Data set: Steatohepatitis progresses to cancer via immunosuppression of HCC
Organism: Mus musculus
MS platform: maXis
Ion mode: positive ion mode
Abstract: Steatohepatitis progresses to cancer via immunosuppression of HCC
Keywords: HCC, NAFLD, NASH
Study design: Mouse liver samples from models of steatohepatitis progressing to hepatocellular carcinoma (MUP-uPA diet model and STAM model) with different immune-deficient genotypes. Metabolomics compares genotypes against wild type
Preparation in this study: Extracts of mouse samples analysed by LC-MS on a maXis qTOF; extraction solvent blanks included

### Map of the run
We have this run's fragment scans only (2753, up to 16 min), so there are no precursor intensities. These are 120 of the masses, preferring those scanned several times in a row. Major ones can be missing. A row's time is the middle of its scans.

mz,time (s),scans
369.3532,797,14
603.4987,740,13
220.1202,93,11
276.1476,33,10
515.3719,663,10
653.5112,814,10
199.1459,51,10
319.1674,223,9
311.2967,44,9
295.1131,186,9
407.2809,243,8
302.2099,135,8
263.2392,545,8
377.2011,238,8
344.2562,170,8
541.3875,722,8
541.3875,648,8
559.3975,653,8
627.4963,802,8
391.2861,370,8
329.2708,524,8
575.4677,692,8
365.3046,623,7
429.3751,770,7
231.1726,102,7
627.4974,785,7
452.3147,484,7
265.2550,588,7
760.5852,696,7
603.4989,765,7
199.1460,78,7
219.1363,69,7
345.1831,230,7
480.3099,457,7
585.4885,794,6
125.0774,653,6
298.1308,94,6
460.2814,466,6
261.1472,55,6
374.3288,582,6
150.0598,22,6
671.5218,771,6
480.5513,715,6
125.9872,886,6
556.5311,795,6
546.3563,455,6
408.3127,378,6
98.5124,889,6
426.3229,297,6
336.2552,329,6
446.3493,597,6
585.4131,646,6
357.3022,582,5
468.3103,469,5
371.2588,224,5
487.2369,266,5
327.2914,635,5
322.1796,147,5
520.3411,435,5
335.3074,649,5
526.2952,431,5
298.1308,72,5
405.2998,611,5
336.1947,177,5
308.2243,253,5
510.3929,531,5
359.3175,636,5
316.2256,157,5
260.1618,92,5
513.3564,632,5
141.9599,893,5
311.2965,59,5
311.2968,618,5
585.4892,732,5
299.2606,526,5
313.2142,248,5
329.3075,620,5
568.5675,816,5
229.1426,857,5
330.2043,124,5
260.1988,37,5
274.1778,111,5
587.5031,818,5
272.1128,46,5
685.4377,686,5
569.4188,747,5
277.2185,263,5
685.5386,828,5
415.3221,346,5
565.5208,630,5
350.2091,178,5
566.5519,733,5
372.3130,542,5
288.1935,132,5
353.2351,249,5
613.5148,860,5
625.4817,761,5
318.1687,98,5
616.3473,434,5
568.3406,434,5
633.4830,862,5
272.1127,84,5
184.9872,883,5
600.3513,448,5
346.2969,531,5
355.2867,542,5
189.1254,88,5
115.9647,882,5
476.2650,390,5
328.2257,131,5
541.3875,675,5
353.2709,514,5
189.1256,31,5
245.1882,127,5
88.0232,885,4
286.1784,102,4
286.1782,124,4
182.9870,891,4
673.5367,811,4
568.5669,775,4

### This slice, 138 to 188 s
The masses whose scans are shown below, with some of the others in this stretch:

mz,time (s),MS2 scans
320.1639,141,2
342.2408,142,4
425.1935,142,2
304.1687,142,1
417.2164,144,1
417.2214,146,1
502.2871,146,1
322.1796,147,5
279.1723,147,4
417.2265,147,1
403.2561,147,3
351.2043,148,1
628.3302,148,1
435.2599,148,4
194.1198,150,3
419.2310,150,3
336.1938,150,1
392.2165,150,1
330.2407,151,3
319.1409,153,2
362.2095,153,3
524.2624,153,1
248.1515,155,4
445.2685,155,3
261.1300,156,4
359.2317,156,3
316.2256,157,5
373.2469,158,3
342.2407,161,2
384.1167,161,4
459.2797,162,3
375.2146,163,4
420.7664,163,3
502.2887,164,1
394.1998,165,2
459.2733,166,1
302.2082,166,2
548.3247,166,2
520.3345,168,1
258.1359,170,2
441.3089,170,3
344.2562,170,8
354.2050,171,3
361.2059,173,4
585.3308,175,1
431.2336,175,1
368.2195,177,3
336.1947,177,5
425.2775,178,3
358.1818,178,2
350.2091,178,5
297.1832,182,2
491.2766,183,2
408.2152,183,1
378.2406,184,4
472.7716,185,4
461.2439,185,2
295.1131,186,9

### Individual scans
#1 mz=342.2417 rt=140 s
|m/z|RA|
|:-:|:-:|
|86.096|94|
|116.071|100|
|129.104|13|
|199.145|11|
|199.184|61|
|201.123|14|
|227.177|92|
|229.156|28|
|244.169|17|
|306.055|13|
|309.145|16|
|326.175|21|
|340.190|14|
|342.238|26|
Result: C17H32N3O4+; most likely C17H31N3O4 as [M+H]+. No structure assigned. This scan alone may not settle the call. Confidence 0.78.
Possible structures for C17H31N3O4 [M+H]+ (probability): Leu-Ile-Pro, CCC(C)C(NC(=O)C(N)CC(C)C)C(=O)N1CCCC1C(=O)O: 0.15; Ile-Ile-Pro, CCC(C)C(N)C(=O)NC(C(=O)N1CCCC1C(=O)O)C(C)CC: 0.14; Ile-Leu-Pro, CCC(C)C(N)C(=O)NC(CC(C)C)C(=O)N1CCCC1C(=O)O: 0.12; Leu-Leu-Pro, CC(C)CC(N)C(=O)NC(CC(C)C)C(=O)N1CCCC1C(=O)O: 0.11; not listed: 0.48
Peaks: 342.238 = C17H32N3O4+ precursor; 229.156 = C11H21N2O3+; 227.177 = C12H23N2O2+; 201.123 = C9H17N2O3+; 199.184 = C11H23N2O+; 199.145 = C10H19N2O2+; 129.104 = C6H13N2O+; 116.071 = C5H10NO2+; 86.096 = C5H12N+

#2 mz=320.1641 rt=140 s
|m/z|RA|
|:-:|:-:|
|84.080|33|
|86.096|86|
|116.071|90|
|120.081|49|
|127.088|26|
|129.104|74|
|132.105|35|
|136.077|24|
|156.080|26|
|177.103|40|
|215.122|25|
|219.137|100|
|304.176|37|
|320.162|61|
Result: Ion formula probably C16H22N3O4+. This scan alone may not settle the call. Confidence 0.70.
Possible structures for C16H21N3O4 [M+H]+ (probability): Gly-Phe-Pro, NCC(=O)NC(Cc1ccccc1)C(=O)N1CCCC1C(=O)O: 0.06; Gly-Pro-Phe, NCC(=O)N1CCCC1C(=O)NC(Cc1ccccc1)C(=O)O: 0.06; not listed: 0.88
Peaks: 320.162 = C16H22N3O4+ precursor; 177.103 = C10H13N2O+; 156.080 = C11H10N+; 136.077 = C8H10NO+; 129.104 = C6H13N2O+; 127.088 = C6H11N2O+; 120.081 = C8H10N+; 116.071 = C5H10NO2+; 86.096 = C5H12N+; 84.080 = C5H10N+

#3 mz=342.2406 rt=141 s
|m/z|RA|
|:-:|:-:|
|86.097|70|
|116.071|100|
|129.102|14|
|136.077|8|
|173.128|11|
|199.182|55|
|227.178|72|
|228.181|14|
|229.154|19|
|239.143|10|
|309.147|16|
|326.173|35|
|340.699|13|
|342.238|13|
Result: Ion formula probably C17H32N3O4+. Confidence 0.57.
Possible structures for C17H31N3O4 [M+H]+ (probability): Ile-Ile-Pro, CCC(C)C(N)C(=O)NC(C(=O)N1CCCC1C(=O)O)C(C)CC: 0.16; Leu-Ile-Pro, CCC(C)C(NC(=O)C(N)CC(C)C)C(=O)N1CCCC1C(=O)O: 0.13; Ile-Leu-Pro, CCC(C)C(N)C(=O)NC(CC(C)C)C(=O)N1CCCC1C(=O)O: 0.12; Leu-Leu-Pro, CC(C)CC(N)C(=O)NC(CC(C)C)C(=O)N1CCCC1C(=O)O: 0.12; not listed: 0.47
Peaks: 342.238 = C17H32N3O4+ precursor; 229.154 = C11H21N2O3+; 227.178 = C12H23N2O2+; 199.182 = C11H23N2O+; 173.128 = C8H17N2O2+; 136.077 = C8H10NO+; 129.102 = C6H13N2O+; 116.071 = C5H10NO2+; 86.097 = C5H12N+

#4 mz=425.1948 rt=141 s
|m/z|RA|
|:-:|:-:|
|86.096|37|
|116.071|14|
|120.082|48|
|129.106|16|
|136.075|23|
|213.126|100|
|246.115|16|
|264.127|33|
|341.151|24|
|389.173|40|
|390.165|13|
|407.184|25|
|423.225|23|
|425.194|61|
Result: C20H29N2O8+; most likely C20H28N2O8 as [M+H]+. No structure assigned. This scan alone may not settle the call. Confidence 0.88.
Possible structures for C20H28N2O8 [M+H]+ (probability): O=C(CNC(Cc1ccccc1)C(=O)N1CCCC1C(=O)O)C(O)C(O)C(O)CO (in silico): 0.09; O=C(O)C1CCCN1C(=O)C(Cc1ccccc1)NCC1(O)OC(CO)C(O)C1O (in silico): 0.04; not listed: 0.87
Peaks: 425.194 = C20H29N2O8+ precursor; 407.184 = C20H27N2O7+ loss of H2O; 389.173 = C20H25N2O6+ loss of 2 H2O; 341.151 = C19H21N2O4+; 246.115 = C14H16NO3+; 213.126 = C10H17N2O3+; 136.075 = C8H10NO+; 120.082 = C8H10N+; 116.071 = C5H10NO2+; 86.096 = C5H12N+

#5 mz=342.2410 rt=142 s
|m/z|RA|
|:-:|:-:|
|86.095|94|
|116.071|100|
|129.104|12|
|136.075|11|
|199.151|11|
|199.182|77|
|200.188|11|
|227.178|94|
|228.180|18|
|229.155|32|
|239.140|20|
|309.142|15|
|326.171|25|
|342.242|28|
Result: C17H32N3O4+; most likely C17H31N3O4 as [M+H]+. No structure assigned. This scan alone may not settle the call. Confidence 0.81.
Possible structures for C17H31N3O4 [M+H]+ (probability): Leu-Ile-Pro, CCC(C)C(NC(=O)C(N)CC(C)C)C(=O)N1CCCC1C(=O)O: 0.15; Ile-Ile-Pro, CCC(C)C(N)C(=O)NC(C(=O)N1CCCC1C(=O)O)C(C)CC: 0.14; Ile-Leu-Pro, CCC(C)C(N)C(=O)NC(CC(C)C)C(=O)N1CCCC1C(=O)O: 0.12; Leu-Leu-Pro, CC(C)CC(N)C(=O)NC(CC(C)C)C(=O)N1CCCC1C(=O)O: 0.11; not listed: 0.48
Peaks: 342.242 = C17H32N3O4+ precursor; 239.140 = C12H19N2O3+; 229.155 = C11H21N2O3+; 227.178 = C12H23N2O2+; 199.182 = C11H23N2O+; 199.151 = C15H19+; 129.104 = C6H13N2O+; 116.071 = C5H10NO2+; 86.095 = C5H12N+

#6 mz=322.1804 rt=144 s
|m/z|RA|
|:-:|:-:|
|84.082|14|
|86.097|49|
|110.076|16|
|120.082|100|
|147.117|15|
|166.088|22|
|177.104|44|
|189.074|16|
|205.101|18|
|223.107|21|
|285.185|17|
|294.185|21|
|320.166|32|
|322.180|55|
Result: Ion formula probably C16H24N3O4+. This scan alone may not settle the call. Confidence 0.66.
Peaks: 322.180 = C16H24N3O4+ precursor; 294.185 = C15H24N3O3+ loss of CO; 223.107 = C11H15N2O3+ loss of C5H9NO; 177.104 = C10H13N2O+; 166.088 = C9H12NO2+; 147.117 = C11H15+; 120.082 = C8H10N+; 86.097 = C5H12N+; 84.082 = C5H10N+

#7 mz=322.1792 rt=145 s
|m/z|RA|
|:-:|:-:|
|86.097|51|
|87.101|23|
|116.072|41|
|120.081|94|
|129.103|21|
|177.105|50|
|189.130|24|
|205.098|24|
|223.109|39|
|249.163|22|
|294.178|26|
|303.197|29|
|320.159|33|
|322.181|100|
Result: C16H24N3O4+; most likely C16H23N3O4 as [M+H]+. No structure assigned. This scan alone may not settle the call. Confidence 0.70.
Peaks: 322.181 = C16H24N3O4+ precursor; 249.163 = C14H21N2O2+ loss of C2H3NO2; 223.109 = C11H15N2O3+ loss of C5H9NO; 205.098 = C11H13N2O2+; 189.130 = C13H17O+; 177.105 = C10H13N2O+; 129.103 = C6H13N2O+; 120.081 = C8H10N+; 116.072 = C5H10NO2+; 86.097 = C5H12N+

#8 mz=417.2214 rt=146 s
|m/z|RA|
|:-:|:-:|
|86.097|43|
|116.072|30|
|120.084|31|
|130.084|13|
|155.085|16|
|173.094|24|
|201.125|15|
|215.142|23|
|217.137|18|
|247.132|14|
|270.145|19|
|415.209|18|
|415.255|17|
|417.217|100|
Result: Small ions: 116.072 C5H10NO2+, 86.097 C5H12N+. Possible markers: 86.097 (leucine or isoleucine immonium). No confident formula. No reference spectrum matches.

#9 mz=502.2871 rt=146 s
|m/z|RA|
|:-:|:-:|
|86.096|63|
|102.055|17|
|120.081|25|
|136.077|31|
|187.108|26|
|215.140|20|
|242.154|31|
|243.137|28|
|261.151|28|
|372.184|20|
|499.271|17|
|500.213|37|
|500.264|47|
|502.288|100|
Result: Ion formula probably C22H40N5O8+. This scan alone may not settle the call. Confidence 0.72.
Peaks: 502.288 = C22H40N5O8+ precursor; 261.151 = C16H21O3+; 243.137 = C11H19N2O4+; 242.154 = C16H20NO+; 215.140 = C10H19N2O3+; 187.108 = C8H15N2O3+; 136.077 = C8H10NO+; 120.081 = C8H10N+; 102.055 = C4H8NO2+; 86.096 = C5H12N+

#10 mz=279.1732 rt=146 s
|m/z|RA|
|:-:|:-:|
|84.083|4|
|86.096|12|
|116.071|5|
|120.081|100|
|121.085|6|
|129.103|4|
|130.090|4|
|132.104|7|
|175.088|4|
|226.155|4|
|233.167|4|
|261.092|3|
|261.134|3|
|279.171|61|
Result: Tentatively H-Phe-Leu-OH, CC(C)CC(NC(=O)C(N)Cc1ccccc1)C(=O)O or a related isomer (C15H22N2O3, [M+H]+). Confidence 0.52. Class: Carboxylic acids and derivatives.
Peaks: 279.171 = C15H23N2O3+ precursor; 233.167 = C14H21N2O+ loss of CH2O2; 132.104 = C6H14NO2+; 129.103 = C6H13N2O+; 120.081 = C8H10N+; 116.071 = C5H10NO2+; 86.096 = C5H12N+

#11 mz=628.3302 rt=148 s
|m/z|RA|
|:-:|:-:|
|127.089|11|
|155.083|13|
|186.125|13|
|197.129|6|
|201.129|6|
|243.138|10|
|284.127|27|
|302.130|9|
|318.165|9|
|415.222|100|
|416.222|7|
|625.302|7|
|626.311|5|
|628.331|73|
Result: C27H46N7O10+; most likely C27H45N7O10 as [M+H]+. No structure assigned. Confidence 0.84.
Peaks: 628.331 = C27H46N7O10+ precursor; 201.129 = C14H17O+; 197.129 = C10H17N2O2+; 186.125 = C8H16N3O2+; 155.083 = C7H11N2O2+; 127.089 = C6H11N2O+

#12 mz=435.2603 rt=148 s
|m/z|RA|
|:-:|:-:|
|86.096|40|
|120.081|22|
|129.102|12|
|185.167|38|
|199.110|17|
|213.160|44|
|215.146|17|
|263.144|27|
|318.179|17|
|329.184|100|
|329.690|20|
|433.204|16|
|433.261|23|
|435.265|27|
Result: Small ions: 86.096 C5H12N+. Possible markers: 86.096 (leucine or isoleucine immonium). No confident formula. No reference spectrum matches.

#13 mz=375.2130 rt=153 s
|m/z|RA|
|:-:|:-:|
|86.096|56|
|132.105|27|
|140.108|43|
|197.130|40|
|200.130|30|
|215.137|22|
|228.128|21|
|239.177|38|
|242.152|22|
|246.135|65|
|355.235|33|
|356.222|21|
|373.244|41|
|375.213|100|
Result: Ion formula probably C17H31N2O7+. This scan alone may not settle the call. Confidence 0.82.
Peaks: 375.213 = C17H31N2O7+ precursor; 246.135 = C11H20NO5+; 239.177 = C13H23N2O2+; 200.130 = C10H18NO3+; 197.130 = C10H17N2O2+; 140.108 = C8H14NO+; 86.096 = C5H12N+

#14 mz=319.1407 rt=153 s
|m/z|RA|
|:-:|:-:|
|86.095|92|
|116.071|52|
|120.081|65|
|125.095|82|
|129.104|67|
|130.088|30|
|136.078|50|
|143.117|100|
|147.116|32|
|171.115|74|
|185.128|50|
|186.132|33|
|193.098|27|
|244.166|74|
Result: Small ions: 116.071 C5H10NO2+. No confident formula. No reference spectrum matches.

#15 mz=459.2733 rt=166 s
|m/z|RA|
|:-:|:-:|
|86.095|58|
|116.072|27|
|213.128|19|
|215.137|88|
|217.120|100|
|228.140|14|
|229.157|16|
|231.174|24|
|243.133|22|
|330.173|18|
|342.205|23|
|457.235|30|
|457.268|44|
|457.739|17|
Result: Small ions: 116.072 C5H10NO2+. No confident formula. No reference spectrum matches.

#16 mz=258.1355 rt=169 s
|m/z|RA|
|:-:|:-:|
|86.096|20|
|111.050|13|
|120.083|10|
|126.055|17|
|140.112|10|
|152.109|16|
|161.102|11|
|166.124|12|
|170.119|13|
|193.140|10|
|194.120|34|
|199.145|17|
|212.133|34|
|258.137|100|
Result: Ion formula probably C12H20NO5+. This scan alone may not settle the call.

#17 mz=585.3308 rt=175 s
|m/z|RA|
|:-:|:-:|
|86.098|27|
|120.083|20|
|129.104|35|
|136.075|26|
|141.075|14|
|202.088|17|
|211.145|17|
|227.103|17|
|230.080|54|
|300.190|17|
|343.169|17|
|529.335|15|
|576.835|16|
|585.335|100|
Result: Small ions: 86.098 C5H12N+. Possible markers: 86.098 (leucine or isoleucine immonium). No confident formula. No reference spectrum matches.

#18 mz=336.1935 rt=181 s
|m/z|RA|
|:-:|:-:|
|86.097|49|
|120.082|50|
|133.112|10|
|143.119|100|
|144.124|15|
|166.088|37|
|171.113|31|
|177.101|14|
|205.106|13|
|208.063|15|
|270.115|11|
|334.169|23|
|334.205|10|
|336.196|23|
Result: Ion formula probably C17H26N3O4+. Confidence 0.66.
Possible structures for C17H25N3O4 [M+H]+ (probability): Gly-Leu-Phe, CC(C)CC(NC(=O)CN)C(=O)NC(Cc1ccccc1)C(=O)O: 0.38; Leu-Gly-Phe, CC(C)CC(N)C(=O)NCC(=O)NC(Cc1ccccc1)C(=O)O: 0.07; Gly-Ile-Phe, CCC(C)C(NC(=O)CN)C(=O)NC(Cc1ccccc1)C(=O)O: 0.05; Val-Ala-Phe, CC(NC(=O)C(N)C(C)C)C(=O)NC(Cc1ccccc1)C(=O)O: 0.03; not listed: 0.47
Peaks: 336.196 = C17H26N3O4+ precursor; 208.063 = C10H10NO4+; 171.113 = C8H15N2O2+; 166.088 = C9H12NO2+; 143.119 = C7H15N2O+; 120.082 = C8H10N+; 86.097 = C5H12N+

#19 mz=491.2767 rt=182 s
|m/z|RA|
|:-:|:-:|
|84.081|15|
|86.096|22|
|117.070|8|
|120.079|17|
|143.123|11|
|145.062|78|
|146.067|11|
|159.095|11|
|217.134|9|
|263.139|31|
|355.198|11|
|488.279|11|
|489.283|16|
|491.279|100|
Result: Small ions: 86.096 C5H12N+, 84.081 C5H10N+. Possible markers: 86.096 (leucine or isoleucine immonium), 84.081 (lysine or pipecolate immonium). No confident formula. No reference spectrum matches.

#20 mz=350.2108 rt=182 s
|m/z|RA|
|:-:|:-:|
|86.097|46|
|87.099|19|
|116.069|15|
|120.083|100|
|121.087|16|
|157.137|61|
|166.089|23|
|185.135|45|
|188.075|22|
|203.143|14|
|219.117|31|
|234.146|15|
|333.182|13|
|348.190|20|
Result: Composition C18H28N3O4+; not identified further. This scan alone may not settle the call.

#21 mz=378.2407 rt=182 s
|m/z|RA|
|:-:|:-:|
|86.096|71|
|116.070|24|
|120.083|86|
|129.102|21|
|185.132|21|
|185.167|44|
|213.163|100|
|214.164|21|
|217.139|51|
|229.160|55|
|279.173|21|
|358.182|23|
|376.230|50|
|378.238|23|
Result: C20H32N3O4+; most likely C20H31N3O4 as [M+H]+. No structure assigned. Confidence 0.93.
Possible structures for C20H31N3O4 [M+H]+ (probability): Leu-Val-Phe, CC(C)CC(N)C(=O)NC(C(=O)NC(Cc1ccccc1)C(=O)O)C(C)C: 0.15; Ile-Val-Phe, CCC(C)C(N)C(=O)NC(C(=O)NC(Cc1ccccc1)C(=O)O)C(C)C: 0.08; Val-Ile-Phe, CCC(C)C(NC(=O)C(N)C(C)C)C(=O)NC(Cc1ccccc1)C(=O)O: 0.05; Val-Leu-Phe, CC(C)CC(NC(=O)C(N)C(C)C)C(=O)NC(Cc1ccccc1)C(=O)O: 0.04; not listed: 0.68
Peaks: 378.238 = C20H32N3O4+ precursor; 279.173 = C15H23N2O3+ loss of C5H9NO; 229.160 = C16H21O+; 213.163 = C16H21+; 185.167 = C10H21N2O+; 185.132 = C14H17+; 129.102 = C6H13N2O+; 116.070 = C5H10NO2+; 86.096 = C5H12N+

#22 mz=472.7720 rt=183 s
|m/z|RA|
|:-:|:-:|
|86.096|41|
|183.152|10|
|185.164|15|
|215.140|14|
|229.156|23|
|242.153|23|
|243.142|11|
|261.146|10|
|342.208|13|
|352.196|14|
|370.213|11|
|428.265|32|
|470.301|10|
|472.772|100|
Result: Small ions: 86.096 C5H12N+. Possible markers: 86.096 (leucine or isoleucine immonium). No confident formula. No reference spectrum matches.

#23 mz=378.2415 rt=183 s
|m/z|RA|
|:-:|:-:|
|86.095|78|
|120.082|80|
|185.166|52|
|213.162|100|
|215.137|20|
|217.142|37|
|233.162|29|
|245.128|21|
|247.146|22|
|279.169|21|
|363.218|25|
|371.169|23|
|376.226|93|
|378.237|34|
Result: Ion formula probably C20H32N3O4+. This scan alone may not settle the call. Confidence 0.78.
Peaks: 378.237 = C20H32N3O4+ precursor; 247.146 = C14H19N2O2+; 245.128 = C14H17N2O2+; 213.162 = C11H21N2O2+; 185.166 = C10H21N2O+; 120.082 = C8H10N+; 86.095 = C5H12N+

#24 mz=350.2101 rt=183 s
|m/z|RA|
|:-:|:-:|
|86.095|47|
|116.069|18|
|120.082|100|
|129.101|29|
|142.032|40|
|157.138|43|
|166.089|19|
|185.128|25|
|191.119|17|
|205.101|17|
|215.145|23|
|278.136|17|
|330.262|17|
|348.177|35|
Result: Composition C18H28N3O4+; not identified further. This scan alone may not settle the call.

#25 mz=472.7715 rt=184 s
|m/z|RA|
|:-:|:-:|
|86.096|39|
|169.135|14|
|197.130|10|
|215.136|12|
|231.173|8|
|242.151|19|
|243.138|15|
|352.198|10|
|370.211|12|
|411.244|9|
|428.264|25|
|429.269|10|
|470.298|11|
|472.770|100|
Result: Small ions: 86.096 C5H12N+. Possible markers: 86.096 (leucine or isoleucine immonium). No confident formula. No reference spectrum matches.

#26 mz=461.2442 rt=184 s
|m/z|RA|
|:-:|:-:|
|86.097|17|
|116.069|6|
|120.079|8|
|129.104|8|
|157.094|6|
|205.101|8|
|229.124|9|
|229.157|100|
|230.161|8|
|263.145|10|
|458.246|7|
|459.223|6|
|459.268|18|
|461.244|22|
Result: C20H37N4O6S+; most likely C20H36N4O6S as [M+H]+. No structure assigned. Confidence 0.89.
Possible structures for C20H36N4O6S [M+H]+ (probability): CCC(C)C(NC(=O)C1CCCN1C(=O)C(CCSC)NC(=O)C(N)C(C)O)C(=O)O (in silico): 0.08; CSCCC(NC(=O)C(N)C(C)O)C(=O)N1CCCC1C(=O)NC(CC(C)C)C(=O)O (in silico): 0.03; not listed: 0.89
Peaks: 461.244 = C20H37N4O6S+ precursor; 229.157 = C11H21N2O3+; 229.124 = C15H17O2+; 129.104 = C6H13N2O+; 86.097 = C5H12N+

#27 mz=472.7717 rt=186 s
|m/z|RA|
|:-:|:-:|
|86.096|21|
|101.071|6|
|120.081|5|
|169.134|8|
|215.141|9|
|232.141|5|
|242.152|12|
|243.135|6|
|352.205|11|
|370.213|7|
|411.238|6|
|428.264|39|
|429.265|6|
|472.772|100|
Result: Small ions: 101.071 C4H9N2O+, 86.096 C5H12N+. Possible markers: 86.096 (leucine or isoleucine immonium). No confident formula. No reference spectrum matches.

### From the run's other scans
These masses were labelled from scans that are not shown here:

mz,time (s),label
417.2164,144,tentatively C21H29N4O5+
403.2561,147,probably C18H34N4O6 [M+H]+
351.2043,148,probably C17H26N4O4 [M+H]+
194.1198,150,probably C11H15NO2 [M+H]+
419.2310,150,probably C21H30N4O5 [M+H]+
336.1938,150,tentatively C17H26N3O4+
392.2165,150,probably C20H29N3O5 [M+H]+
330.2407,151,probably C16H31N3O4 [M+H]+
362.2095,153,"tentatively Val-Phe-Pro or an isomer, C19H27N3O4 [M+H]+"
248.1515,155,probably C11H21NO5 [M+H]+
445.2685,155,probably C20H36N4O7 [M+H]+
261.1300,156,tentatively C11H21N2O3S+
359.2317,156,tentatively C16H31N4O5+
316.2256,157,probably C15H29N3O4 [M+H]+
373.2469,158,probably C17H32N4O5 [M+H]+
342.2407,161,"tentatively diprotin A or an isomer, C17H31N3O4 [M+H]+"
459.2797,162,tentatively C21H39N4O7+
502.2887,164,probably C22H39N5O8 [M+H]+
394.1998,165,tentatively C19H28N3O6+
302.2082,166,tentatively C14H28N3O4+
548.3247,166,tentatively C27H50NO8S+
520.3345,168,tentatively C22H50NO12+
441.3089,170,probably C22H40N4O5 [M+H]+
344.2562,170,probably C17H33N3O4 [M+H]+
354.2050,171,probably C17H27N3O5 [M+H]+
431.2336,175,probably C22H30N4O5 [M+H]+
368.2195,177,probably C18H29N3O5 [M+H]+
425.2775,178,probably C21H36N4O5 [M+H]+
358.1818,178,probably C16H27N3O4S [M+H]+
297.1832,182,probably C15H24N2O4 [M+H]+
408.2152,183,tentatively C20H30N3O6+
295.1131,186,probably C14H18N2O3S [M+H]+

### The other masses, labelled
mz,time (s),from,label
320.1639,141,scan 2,tentatively C16H22N3O4+
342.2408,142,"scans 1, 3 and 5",probably C17H31N3O4 [M+H]+
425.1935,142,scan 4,probably C20H28N2O8 [M+H]+
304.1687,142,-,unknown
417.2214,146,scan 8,unknown
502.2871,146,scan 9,tentatively C22H40N5O8+
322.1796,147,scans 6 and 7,probably C16H23N3O4 [M+H]+
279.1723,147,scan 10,"tentatively H-Phe-Leu-OH or an isomer, C15H22N2O3 [M+H]+"
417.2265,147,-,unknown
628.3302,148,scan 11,probably C27H45N7O10 [M+H]+
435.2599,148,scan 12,unknown
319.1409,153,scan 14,unknown
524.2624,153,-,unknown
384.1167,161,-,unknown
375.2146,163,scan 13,tentatively C17H31N2O7+
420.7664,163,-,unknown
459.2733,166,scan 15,unknown
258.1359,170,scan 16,tentatively C12H20NO5+
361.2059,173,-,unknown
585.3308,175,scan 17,unknown
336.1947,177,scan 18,tentatively C17H26N3O4+
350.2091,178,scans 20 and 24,probably C18H28N3O4+
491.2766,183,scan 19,unknown
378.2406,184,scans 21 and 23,probably C20H31N3O4 [M+H]+
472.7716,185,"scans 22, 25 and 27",unknown
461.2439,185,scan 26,probably C20H36N4O6S [M+H]+